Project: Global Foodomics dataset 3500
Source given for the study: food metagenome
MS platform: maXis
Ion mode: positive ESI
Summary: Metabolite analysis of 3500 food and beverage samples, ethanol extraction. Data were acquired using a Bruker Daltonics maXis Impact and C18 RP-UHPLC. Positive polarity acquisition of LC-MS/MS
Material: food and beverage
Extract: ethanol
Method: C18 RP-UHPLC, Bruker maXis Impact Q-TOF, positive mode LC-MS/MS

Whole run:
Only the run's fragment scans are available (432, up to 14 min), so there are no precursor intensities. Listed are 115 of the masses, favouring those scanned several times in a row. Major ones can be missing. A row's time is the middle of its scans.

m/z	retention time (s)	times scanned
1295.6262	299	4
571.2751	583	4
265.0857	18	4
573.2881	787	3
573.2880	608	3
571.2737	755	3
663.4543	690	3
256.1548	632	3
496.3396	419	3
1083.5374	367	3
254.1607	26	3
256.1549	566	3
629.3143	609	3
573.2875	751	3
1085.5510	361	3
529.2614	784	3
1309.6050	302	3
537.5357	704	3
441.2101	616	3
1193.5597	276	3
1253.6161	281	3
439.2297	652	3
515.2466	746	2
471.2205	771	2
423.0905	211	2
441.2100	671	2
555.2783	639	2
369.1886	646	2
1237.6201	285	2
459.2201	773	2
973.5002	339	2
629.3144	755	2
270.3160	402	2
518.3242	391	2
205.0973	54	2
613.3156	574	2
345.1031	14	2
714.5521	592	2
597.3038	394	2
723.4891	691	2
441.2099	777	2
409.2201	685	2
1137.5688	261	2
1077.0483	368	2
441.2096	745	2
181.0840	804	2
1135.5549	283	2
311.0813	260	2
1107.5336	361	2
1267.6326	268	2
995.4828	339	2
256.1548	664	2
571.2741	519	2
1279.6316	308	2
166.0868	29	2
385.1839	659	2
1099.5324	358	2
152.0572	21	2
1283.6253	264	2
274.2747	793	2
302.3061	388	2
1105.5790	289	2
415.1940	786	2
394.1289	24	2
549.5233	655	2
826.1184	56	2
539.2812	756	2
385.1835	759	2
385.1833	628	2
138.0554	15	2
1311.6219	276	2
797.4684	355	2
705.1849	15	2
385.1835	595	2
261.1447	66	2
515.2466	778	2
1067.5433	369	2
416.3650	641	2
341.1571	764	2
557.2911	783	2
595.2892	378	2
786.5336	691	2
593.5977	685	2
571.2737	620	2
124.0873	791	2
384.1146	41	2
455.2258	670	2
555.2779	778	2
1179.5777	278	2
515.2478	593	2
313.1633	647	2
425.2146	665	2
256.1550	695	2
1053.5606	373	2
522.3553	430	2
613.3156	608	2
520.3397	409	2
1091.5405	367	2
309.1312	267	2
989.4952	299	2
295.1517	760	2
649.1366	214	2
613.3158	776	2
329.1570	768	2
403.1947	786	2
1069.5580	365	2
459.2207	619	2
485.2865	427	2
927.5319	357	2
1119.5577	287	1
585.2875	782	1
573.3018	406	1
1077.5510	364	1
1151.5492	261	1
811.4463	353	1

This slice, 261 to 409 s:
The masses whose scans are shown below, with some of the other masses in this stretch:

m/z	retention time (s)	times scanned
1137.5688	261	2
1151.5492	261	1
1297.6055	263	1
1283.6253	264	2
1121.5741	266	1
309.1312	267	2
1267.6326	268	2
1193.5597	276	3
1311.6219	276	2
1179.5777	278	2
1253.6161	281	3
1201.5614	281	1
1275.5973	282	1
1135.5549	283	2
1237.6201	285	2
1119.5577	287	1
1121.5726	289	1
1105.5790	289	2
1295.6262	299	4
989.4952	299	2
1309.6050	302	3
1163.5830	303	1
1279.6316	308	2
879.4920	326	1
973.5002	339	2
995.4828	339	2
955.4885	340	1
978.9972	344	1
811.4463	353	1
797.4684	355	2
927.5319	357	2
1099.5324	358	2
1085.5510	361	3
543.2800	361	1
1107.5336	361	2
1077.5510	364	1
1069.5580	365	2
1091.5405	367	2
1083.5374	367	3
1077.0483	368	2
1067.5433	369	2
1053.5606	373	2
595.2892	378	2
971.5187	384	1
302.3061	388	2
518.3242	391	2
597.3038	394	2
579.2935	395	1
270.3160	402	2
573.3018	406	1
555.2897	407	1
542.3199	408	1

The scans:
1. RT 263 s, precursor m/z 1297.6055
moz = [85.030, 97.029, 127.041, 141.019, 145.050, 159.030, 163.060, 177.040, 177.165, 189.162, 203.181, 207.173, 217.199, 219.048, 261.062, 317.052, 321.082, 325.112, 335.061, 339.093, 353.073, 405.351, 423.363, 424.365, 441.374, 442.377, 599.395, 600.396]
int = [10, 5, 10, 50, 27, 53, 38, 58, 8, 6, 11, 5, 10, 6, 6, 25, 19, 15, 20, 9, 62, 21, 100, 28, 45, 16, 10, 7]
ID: [M+H]+ of C60H96O30; a weak lead is Ladyginoside D, CC1(C)CCC2(C(=O)OC3OC(COC4OC(CO)C(OC5OC(CO)C(O)C(O)C5O)C(O)C4O)C(O)C(O)C3O)CCC3(C)C(=CCC4C5(C)CCC(OC6OC(C(=O)O)C(OC7OC(CO)C(O)C(O)C7O)C(O)C6O)C(C)(CO)C5CCC43C)C2C1 or something close to it.
Fragment ions: 441.374 C30H49O2+; 423.363 C30H47O+; 405.351 C30H45+; 353.073 C12H17O12+; 339.093 C12H19O11+; 335.061 C12H15O11+; 321.082 C12H17O10+; 317.052 C12H13O10+; 261.062 C10H13O8+; 203.181 C15H23+; 177.165 C13H21+; 177.040 C6H9O6+; 163.060 C6H11O5+; 159.030 C6H7O5+; 145.050 C6H9O4+; 141.019 C6H5O4+; 97.029 C5H5O2+; 85.030 C4H5O2+

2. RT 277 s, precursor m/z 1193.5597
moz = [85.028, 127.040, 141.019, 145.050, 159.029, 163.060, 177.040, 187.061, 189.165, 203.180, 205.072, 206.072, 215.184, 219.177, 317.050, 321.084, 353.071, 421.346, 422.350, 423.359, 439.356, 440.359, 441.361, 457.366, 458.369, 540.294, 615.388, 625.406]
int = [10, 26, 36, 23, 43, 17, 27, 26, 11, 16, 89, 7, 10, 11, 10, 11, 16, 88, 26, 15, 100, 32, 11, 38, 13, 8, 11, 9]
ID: Likely formula C56H88O27 ([M+H]+, ion C56H89O27+).
Fragment ions: 421.346 C30H45O+; 353.071 C12H17O12+; 321.084 C12H17O10+; 205.072 C8H13O6+; 203.180 C15H23+; 189.165 C14H21+; 187.061 C8H11O5+; 177.040 C6H9O6+; 163.060 C6H11O5+; 159.029 C6H7O5+; 145.050 C6H9O4+; 141.019 C6H5O4+; 127.040 C6H7O3+

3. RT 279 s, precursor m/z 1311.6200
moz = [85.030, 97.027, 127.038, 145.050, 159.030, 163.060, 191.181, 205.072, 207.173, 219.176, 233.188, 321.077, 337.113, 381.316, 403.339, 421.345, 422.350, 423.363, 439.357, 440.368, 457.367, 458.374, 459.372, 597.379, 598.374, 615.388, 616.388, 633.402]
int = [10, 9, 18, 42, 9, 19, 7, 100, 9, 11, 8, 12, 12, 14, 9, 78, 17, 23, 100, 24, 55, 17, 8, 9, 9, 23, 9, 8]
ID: Likely formula C61H98O30 ([M+H]+, ion C61H99O30+). Class: Organooxygen compounds.
Ranked candidates for C61H98O30 [M+H]+: CC(=O)OCC1OC(OC2C(O)COC(OC3C(O)C(C)(C)CC4C5=CCC6C7(C)CCC(OC8OC(C(=O)O)C(O)C(O)C8OC8OC(CO)C(O)C(O)C8OC8OC(CO)C(O)C(O)C8O)C(C)(CO)C7CCC6(C)C5(C)CCC43C)C2O)C(O)C(O)C1O (in silico) (0.09); CC(=O)OC1C(OC2OCC(O)C(OC3OC(CO)C(O)C(O)C3O)C2O)C2(C)CCC3(C)C(=CCC4C5(C)CCC(OC6OC(C(=O)O)C(O)C(O)C6OC6OC(CO)C(O)C(O)C6OC6OC(CO)C(O)C(O)C6O)C(C)(CO)C5CCC43C)C2CC1(C)C (0.07); not listed (0.84)
Fragment ions: 457.367 C30H49O3+; 440.368 C30H48O2+•; 439.357 C30H47O2+; 423.363 C30H47O+; 403.339 C30H43+; 381.316 C27H41O+; 337.113 C13H21O10+; 321.077 C19H13O5+; 219.176 C15H23O+; 205.072 C8H13O6+; 191.181 C14H23+; 163.060 C6H11O5+; 159.030 C6H7O5+; 145.050 C6H9O4+; 85.030 C4H5O2+

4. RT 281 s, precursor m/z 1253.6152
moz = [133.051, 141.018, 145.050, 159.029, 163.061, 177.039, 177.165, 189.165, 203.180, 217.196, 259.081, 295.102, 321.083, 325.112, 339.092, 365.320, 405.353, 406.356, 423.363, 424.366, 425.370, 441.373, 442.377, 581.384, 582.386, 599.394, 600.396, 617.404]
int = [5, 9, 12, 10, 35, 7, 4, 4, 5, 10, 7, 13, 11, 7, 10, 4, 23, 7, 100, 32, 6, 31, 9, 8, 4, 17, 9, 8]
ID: [M+H]+ of C59H96O28; a weak lead is CC1(C)CC(OC2OCC(O)C(O)C2OC2OC(CO)C(O)C(O)C2O)C2(C)CCC3(C)C(=CCC4C5(C)CCC(OC6OC(C(=O)O)C(O)C(O)C6OC6OC(CO)C(O)C(O)C6OC6OC(CO)C(O)C(O)C6O)C(C)(CO)C5CCC43C)C2C1 or something close to it.
Fragment ions: 441.373 C30H49O2+; 423.363 C30H47O+; 405.353 C30H45+; 365.320 C27H41+; 339.092 C12H19O11+; 321.083 C12H17O10+; 295.102 C11H19O9+; 259.081 C11H15O7+; 217.196 C16H25+; 203.180 C15H23+; 177.039 C6H9O6+; 163.061 C6H11O5+; 159.029 C6H7O5+; 145.050 C6H9O4+; 141.018 C6H5O4+; 133.051 C5H9O4+

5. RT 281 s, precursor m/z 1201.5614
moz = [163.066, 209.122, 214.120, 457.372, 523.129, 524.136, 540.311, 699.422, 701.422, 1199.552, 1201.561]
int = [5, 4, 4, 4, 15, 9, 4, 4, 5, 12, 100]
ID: Composition C56H90NaO26+; not identified further. This ion alone may not settle the call.

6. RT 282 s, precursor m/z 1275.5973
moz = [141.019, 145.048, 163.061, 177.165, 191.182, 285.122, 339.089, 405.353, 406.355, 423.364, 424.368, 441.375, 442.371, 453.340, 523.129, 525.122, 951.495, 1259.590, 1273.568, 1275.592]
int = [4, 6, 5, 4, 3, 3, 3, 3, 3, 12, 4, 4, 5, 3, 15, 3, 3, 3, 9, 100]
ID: Elutes with scan 4, and together they fit one molecule, C59H96O28, as [M+H]+ there and [M+Na]+ here. Going by this scan only: Neutral losses: C12H20O10 to 951.495. Fragments with one fitting formula: 141.019 C6H5O4+. Formula: undetermined. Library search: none.

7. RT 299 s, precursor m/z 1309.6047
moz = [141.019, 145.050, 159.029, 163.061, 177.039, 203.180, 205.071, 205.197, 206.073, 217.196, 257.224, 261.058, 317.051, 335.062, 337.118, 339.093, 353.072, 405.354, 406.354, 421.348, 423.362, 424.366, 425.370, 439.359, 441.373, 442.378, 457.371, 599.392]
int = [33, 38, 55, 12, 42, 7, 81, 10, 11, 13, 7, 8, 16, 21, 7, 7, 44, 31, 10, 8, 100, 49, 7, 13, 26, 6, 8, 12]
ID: Tentative composition C61H97O30+.
Fragment ions: 457.371 C30H49O3+; 441.373 C30H49O2+; 439.359 C30H47O2+; 423.362 C30H47O+; 421.348 C30H45O+; 405.354 C30H45+; 353.072 C12H17O12+; 339.093 C12H19O11+; 335.062 C12H15O11+; 317.051 C12H13O10+; 217.196 C16H25+; 205.197 C15H25+; 205.071 C8H13O6+; 203.180 C15H23+; 177.039 C6H9O6+; 163.061 C6H11O5+; 159.029 C6H7O5+; 145.050 C6H9O4+; 141.019 C6H5O4+

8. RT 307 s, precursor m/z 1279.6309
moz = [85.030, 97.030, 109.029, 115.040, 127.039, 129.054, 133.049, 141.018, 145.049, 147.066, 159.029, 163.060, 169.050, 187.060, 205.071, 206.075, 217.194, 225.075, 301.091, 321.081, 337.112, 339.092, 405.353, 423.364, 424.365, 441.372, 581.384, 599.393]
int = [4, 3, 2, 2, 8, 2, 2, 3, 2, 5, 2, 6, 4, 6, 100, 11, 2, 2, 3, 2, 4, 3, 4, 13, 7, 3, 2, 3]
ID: Composition C61H99O28+; not identified further.
Fragment ions: 423.364 C30H47O+; 205.071 C8H13O6+; 187.060 C8H11O5+; 163.060 C6H11O5+; 147.066 C6H11O4+; 127.039 C6H7O3+

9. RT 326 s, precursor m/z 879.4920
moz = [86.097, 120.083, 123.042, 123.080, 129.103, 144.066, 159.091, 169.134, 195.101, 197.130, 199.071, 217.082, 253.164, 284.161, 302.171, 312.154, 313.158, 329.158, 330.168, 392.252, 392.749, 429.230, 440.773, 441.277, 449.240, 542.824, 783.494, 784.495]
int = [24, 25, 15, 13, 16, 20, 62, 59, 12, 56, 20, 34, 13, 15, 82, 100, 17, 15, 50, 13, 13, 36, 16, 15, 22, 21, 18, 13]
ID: Fragments with one fitting formula: 144.066 C6H10NO3+, 86.097 C5H12N+. Possible markers: 86.097 (leucine or isoleucine immonium). Formula: undetermined. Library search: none.

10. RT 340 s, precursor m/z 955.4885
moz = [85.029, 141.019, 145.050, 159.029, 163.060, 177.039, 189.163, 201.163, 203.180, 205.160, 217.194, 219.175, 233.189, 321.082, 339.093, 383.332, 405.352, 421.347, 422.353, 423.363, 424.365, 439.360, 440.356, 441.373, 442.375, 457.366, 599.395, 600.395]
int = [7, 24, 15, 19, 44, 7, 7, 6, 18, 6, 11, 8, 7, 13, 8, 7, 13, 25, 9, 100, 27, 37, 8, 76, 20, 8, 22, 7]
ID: Likely formula C48H74O19 ([M+H]+, ion C48H75O19+).
Fragment ions: 599.395 C36H55O7+; 441.373 C30H49O2+; 439.360 C30H47O2+; 423.363 C30H47O+; 421.347 C30H45O+; 405.352 C30H45+; 383.332 C27H43O+; 339.093 C12H19O11+; 321.082 C12H17O10+; 219.175 C15H23O+; 205.160 C14H21O+; 203.180 C15H23+; 177.039 C6H9O6+; 163.060 C6H11O5+; 159.029 C6H7O5+; 145.050 C6H9O4+; 141.019 C6H5O4+; 85.029 C4H5O2+

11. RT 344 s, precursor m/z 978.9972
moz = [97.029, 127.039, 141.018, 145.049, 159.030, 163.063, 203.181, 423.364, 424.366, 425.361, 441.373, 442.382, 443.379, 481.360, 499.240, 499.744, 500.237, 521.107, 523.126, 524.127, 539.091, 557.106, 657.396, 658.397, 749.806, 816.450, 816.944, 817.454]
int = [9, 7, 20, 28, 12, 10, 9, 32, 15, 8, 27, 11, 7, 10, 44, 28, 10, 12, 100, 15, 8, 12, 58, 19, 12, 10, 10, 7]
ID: Neutral losses: C6H10O5 to 816.944. Fragments with one fitting formula: 97.029 C5H5O2+. Formula: undetermined. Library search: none.

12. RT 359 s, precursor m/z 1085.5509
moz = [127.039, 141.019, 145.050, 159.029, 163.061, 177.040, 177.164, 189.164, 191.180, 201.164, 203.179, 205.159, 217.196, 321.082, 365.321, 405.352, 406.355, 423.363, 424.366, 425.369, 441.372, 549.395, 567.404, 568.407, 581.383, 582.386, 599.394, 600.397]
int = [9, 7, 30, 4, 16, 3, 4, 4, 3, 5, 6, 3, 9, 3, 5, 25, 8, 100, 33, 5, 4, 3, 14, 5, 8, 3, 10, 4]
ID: [M+H]+ of C54H84O22; probably CC1=C(O)C(=O)CC(OC2CC(C)(C)CC3C4=CCC5C6(C)CCC(OC7OC(C(=O)O)C(O)C(O)C7OC7OC(CO)C(O)C(O)C7OC7OC(CO)C(O)C(O)C7O)C(C)(CO)C6CCC5(C)C4(C)CCC23C)O1 or a near isomer. Class: Prenol lipids.
Fragment ions: 599.394 C36H55O7+; 441.372 C30H49O2+; 423.363 C30H47O+; 405.352 C30H45+; 365.321 C27H41+; 217.196 C16H25+; 203.179 C15H23+; 201.164 C15H21+; 189.164 C14H21+; 163.061 C6H11O5+; 145.050 C6H9O4+; 141.019 C6H5O4+; 127.039 C6H7O3+

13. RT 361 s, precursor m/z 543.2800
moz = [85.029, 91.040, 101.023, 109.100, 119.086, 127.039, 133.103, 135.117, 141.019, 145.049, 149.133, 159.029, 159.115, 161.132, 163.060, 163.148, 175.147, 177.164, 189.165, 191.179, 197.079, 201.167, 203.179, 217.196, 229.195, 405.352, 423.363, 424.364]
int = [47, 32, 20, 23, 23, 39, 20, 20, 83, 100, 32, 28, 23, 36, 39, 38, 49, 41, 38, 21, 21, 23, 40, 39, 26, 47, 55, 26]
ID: Fragments with one fitting formula: 149.133 C11H17+, 135.117 C10H15+, 133.103 C10H13+, 119.086 C9H11+, 101.023 C4H5O3+, 91.040 C3H7O3+, 85.029 C4H5O2+. Formula: undetermined. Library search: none.

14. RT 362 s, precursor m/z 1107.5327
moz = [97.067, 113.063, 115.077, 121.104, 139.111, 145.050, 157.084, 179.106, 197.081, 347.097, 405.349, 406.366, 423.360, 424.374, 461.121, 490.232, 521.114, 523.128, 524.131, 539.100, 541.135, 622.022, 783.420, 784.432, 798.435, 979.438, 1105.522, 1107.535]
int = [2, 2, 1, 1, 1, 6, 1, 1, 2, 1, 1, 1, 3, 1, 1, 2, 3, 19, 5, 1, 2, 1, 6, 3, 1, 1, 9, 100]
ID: Elutes with scan 12, and the two masses fit one molecule, C54H84O22, as [M+H]+ there and [M+Na]+ here. So this ion is probably C54H84NaO22+.

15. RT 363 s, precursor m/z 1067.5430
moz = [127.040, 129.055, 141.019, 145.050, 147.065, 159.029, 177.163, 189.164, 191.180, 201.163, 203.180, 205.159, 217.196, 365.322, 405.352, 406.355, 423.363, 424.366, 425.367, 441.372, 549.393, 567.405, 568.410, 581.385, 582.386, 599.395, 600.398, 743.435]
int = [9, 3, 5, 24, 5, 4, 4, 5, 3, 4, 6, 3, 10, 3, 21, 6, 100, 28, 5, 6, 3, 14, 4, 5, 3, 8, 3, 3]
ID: Tentative composition C54H83O21+.
Fragment ions: 599.395 C36H55O7+; 441.372 C30H49O2+; 423.363 C30H47O+; 405.352 C30H45+; 217.196 C16H25+; 203.180 C15H23+; 189.164 C14H21+; 147.065 C6H11O4+; 145.050 C6H9O4+; 141.019 C6H5O4+; 127.040 C6H7O3+

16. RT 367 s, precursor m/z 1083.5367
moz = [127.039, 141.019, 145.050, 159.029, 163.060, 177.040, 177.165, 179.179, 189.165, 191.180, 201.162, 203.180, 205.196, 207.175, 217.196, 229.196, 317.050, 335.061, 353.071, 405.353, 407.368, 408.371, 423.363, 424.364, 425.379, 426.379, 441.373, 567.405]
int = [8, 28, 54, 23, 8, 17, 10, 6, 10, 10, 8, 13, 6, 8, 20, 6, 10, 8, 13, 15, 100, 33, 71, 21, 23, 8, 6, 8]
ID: Tentative composition C54H83O22+. This scan alone may not settle the call.
Fragment ions: 441.373 C30H49O2+; 425.379 C30H49O+; 423.363 C30H47O+; 407.368 C30H47+; 405.353 C30H45+; 353.071 C12H17O12+; 335.061 C12H15O11+; 317.050 C12H13O10+; 229.196 C17H25+; 217.196 C16H25+; 207.175 C14H23O+; 205.196 C15H25+; 203.180 C15H23+; 191.180 C14H23+; 189.165 C14H21+; 177.165 C13H21+; 177.040 C6H9O6+; 163.060 C6H11O5+; 159.029 C6H7O5+; 145.050 C6H9O4+; 141.019 C6H5O4+; 127.039 C6H7O3+

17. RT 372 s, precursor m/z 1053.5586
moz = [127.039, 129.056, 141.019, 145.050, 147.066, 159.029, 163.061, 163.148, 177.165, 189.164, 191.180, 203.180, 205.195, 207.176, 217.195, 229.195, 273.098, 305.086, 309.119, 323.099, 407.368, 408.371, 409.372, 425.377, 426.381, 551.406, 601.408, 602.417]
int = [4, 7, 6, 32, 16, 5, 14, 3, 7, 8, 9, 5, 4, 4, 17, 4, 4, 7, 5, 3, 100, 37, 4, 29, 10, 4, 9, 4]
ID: [M+H-2H2O]+ of C54H88O22; a weak lead is CC1OC(OC2C(OC3C(OC4CCC5(C)C(CCC6(C)C5CC=C5C7CC(C)(C)CC(O)C7(C)CCC56C)C4(C)C)OC(C(=O)O)C(O)C3O)OC(CO)C(O)C2OC2OC(CO)C(O)C(O)C2O)C(O)C(O)C1O or something close to it.
Ranked candidates for C54H88O22 [M+H-2H2O]+: CC1OC(OC2C(OC3C(OC4CCC5(C)C(CCC6(C)C5CC=C5C7CC(C)(C)CC(O)C7(C)CCC56C)C4(C)C)OC(C(=O)O)C(O)C3O)OC(CO)C(O)C2OC2OC(CO)C(O)C(O)C2O)C(O)C(O)C1O (0.08); CC1OC(OC2C(OC3C(OC4CCC5(C)C(CCC6(C)C5CC=C5C7CC(C)(C)CC(OC8OC(CO)C(O)C(O)C8O)C7(C)CCC56C)C4(C)C)OC(C(=O)O)C(O)C3O)OC(CO)C(O)C2O)C(O)C(O)C1O (0.05); not listed (0.87)
Fragment ions: 425.377 C30H49O+; 407.368 C30H47+; 309.119 C12H21O9+; 305.086 C12H17O9+; 273.098 C12H17O7+; 217.195 C16H25+; 207.176 C14H23O+; 205.195 C15H25+; 203.180 C15H23+; 191.180 C14H23+; 189.164 C14H21+; 177.165 C13H21+; 163.061 C6H11O5+; 159.029 C6H7O5+; 147.066 C6H11O4+; 145.050 C6H9O4+; 141.019 C6H5O4+; 129.056 C6H9O3+; 127.039 C6H7O3+

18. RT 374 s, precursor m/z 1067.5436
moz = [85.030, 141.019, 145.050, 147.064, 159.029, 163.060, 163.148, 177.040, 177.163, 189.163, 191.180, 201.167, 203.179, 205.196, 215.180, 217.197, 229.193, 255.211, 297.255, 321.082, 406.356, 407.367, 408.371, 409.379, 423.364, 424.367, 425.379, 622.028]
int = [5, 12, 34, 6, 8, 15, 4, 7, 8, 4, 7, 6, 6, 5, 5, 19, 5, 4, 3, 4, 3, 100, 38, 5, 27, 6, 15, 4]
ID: Tentative composition C54H83O21+. This ion alone may not settle the call.
Fragment ions: 425.379 C30H49O+; 423.364 C30H47O+; 407.367 C30H47+; 321.082 C12H17O10+; 217.197 C16H25+; 215.180 C16H23+; 205.196 C15H25+; 191.180 C14H23+; 177.040 C6H9O6+; 163.060 C6H11O5+; 159.029 C6H7O5+; 145.050 C6H9O4+; 141.019 C6H5O4+; 85.030 C4H5O2+

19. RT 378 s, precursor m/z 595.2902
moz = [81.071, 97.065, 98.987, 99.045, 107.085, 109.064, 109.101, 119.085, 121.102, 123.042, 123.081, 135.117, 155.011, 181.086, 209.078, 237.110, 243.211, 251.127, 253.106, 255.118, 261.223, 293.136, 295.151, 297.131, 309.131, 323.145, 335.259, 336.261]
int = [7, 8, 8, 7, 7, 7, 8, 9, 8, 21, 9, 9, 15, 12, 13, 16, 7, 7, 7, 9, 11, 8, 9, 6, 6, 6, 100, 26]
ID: Probably LPI 18:3, C27H47O12P, as [M+H]+. This scan alone may not settle the call.
Fragment ions: 335.259 C21H35O3+; 323.145 C24H19O+; 309.131 C23H17O+; 295.151 C23H19+; 261.223 C18H29O+; 243.211 C18H27+; 155.011 C3H8O5P+; 135.117 C10H15+; 121.102 C9H13+; 119.085 C9H11+; 109.101 C8H13+; 109.064 C7H9O+; 99.045 C5H7O2+; 97.065 C6H9O+

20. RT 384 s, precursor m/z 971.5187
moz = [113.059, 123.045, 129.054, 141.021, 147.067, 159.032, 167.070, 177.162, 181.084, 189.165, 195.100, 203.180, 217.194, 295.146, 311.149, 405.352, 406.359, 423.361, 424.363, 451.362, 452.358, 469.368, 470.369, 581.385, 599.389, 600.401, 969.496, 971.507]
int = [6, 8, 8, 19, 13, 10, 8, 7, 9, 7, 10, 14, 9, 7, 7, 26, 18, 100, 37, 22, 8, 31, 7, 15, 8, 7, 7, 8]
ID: Formula: undetermined. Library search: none.

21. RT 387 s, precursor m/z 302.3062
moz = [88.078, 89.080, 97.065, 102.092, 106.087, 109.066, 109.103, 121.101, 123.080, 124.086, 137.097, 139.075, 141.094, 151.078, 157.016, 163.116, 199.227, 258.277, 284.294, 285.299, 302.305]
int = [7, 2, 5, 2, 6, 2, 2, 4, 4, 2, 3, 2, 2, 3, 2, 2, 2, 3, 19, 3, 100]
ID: Likely formula C18H39NO2 ([M+H]+, ion C18H40NO2+).

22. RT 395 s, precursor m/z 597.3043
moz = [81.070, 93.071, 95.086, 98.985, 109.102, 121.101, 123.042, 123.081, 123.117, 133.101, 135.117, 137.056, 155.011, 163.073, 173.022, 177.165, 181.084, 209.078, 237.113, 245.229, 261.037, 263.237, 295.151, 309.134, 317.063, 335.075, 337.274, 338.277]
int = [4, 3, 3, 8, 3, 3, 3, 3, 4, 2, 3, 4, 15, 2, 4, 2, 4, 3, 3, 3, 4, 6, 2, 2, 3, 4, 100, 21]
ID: A weak lead: LPI 18:2, C27H49O12P, [M+H]+.
Fragment ions: 337.274 C21H37O3+; 263.237 C18H31O+; 261.037 C6H14O9P+; 173.022 C3H10O6P+; 155.011 C3H8O5P+; 98.985 H4O4P+

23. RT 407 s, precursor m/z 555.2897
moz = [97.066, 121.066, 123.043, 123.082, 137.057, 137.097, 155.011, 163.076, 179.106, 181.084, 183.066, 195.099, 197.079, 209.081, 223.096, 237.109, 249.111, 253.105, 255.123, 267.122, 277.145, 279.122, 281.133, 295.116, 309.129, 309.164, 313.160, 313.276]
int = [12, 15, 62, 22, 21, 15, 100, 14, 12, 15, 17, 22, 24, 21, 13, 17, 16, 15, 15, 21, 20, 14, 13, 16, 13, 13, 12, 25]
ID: Tentative composition C25H48O11P+. This scan alone may not settle the call.

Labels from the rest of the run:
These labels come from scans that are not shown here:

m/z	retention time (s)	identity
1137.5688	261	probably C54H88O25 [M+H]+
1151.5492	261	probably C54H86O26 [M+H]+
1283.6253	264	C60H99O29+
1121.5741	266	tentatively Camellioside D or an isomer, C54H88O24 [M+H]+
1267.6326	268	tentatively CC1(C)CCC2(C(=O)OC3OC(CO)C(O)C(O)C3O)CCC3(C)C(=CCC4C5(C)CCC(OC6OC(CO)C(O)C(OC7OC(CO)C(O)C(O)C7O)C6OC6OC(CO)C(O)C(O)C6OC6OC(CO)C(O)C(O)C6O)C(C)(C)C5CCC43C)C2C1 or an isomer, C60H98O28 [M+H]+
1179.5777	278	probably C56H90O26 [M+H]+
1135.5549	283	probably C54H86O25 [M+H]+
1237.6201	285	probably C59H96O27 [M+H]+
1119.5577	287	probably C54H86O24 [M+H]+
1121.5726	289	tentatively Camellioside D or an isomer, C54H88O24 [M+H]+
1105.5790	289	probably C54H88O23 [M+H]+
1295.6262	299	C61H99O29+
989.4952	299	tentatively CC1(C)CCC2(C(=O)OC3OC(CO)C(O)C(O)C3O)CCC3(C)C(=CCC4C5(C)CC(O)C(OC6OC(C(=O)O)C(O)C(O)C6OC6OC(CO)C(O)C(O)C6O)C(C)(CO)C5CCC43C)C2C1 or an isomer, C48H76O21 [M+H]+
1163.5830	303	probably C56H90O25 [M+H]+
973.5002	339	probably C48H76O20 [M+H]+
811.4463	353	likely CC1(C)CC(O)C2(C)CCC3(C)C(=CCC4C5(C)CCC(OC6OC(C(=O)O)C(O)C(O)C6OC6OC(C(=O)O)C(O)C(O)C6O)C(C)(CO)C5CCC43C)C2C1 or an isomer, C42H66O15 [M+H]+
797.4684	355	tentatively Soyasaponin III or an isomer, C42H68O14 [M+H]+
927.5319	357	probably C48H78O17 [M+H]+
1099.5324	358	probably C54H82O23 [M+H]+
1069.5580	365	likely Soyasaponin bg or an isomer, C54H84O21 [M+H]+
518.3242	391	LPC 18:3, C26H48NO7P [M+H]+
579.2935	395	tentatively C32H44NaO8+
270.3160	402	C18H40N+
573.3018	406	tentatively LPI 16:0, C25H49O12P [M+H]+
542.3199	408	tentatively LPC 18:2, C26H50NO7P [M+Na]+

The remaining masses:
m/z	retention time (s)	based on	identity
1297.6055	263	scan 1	tentatively Ladyginoside D or an isomer, C60H96O30 [M+H]+
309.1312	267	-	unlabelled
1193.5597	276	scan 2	probably C56H88O27 [M+H]+
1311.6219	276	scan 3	probably C61H98O30 [M+H]+
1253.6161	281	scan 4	tentatively CC1(C)CC(OC2OCC(O)C(O)C2OC2OC(CO)C(O)C(O)C2O)C2(C)CCC3(C)C(=CCC4C5(C)CCC(OC6OC(C(=O)O)C(O)C(O)C6OC6OC(CO)C(O)C(O)C6OC6OC(CO)C(O)C(O)C6O)C(C)(CO)C5CCC43C)C2C1 or an isomer, C59H96O28 [M+H]+
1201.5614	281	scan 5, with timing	probably [M+Na]+ of the molecule that gives 1179.5777 (C56H90O26)
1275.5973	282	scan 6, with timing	probably [M+Na]+ of the molecule that gives 1253.6161 (C59H96O28)
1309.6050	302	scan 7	tentatively C61H97O30+
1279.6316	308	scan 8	C61H99O28+
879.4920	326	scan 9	unlabelled
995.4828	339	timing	probably [M+Na]+ of the molecule that gives 973.5002 (C48H76O20)
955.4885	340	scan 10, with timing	probably [M+H-H2O]+ of the molecule that gives 973.5002 (C48H76O20)
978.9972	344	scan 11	unlabelled
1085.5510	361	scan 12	likely CC1=C(O)C(=O)CC(OC2CC(C)(C)CC3C4=CCC5C6(C)CCC(OC7OC(C(=O)O)C(O)C(O)C7OC7OC(CO)C(O)C(O)C7OC7OC(CO)C(O)C(O)C7O)C(C)(CO)C6CCC5(C)C4(C)CCC23C)O1 or an isomer, C54H84O22 [M+H]+
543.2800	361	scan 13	unlabelled
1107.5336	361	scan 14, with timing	probably [M+Na]+ of the molecule that gives 1085.5510 (C54H84O22)
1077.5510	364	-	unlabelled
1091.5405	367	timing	probably [M+Na]+ of the molecule that gives 1069.5580 (likely Soyasaponin bg or an isomer)
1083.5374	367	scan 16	tentatively C54H83O22+
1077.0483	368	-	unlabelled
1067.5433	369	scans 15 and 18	tentatively C54H83O21+
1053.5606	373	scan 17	tentatively CC1OC(OC2C(OC3C(OC4CCC5(C)C(CCC6(C)C5CC=C5C7CC(C)(C)CC(O)C7(C)CCC56C)C4(C)C)OC(C(=O)O)C(O)C3O)OC(CO)C(O)C2OC2OC(CO)C(O)C(O)C2O)C(O)C(O)C1O or an isomer, C54H88O22 [M+H-2H2O]+
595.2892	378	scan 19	likely LPI 18:3, C27H47O12P [M+H]+
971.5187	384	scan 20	unlabelled
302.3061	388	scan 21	probably C18H39NO2 [M+H]+
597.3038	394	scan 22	tentatively LPI 18:2, C27H49O12P [M+H]+
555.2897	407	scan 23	tentatively C25H48O11P+

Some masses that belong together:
- At 278 s, 2 masses probably come from one molecule, C56H90O26: 1179.5777 [M+H]+ and 1201.5614 [M+Na]+.
- At 281 s, 2 masses probably come from one molecule, tentatively CC1(C)CC(OC2OCC(O)C(O)C2OC2OC(CO)C(O)C(O)C2O)C2(C)CCC3(C)C(=CCC4C5(C)CCC(OC6OC(C(=O)O)C(O)C(O)C6OC6OC(CO)C(O)C(O)C6OC6OC(CO)C(O)C(O)C6O)C(C)(CO)C5CCC43C)C2C1 or an isomer (C59H96O28): 1253.6161 [M+H]+ and 1275.5973 [M+Na]+.
- At 339 s, 3 masses probably come from one molecule, C48H76O20: 973.5002 [M+H]+, 995.4828 [M+Na]+ and 955.4885 [M+H-H2O]+.
- At 361 s, 2 masses probably come from one molecule, likely CC1=C(O)C(=O)CC(OC2CC(C)(C)CC3C4=CCC5C6(C)CCC(OC7OC(C(=O)O)C(O)C(O)C7OC7OC(CO)C(O)C(O)C7OC7OC(CO)C(O)C(O)C7O)C(C)(CO)C6CCC5(C)C4(C)CCC23C)O1 or an isomer (C54H84O22): 1085.5510 [M+H]+ and 1107.5336 [M+Na]+.
- At 365 s, 2 masses probably come from one molecule, likely Soyasaponin bg or an isomer (C54H84O21): 1069.5580 [M+H]+ and 1091.5405 [M+Na]+.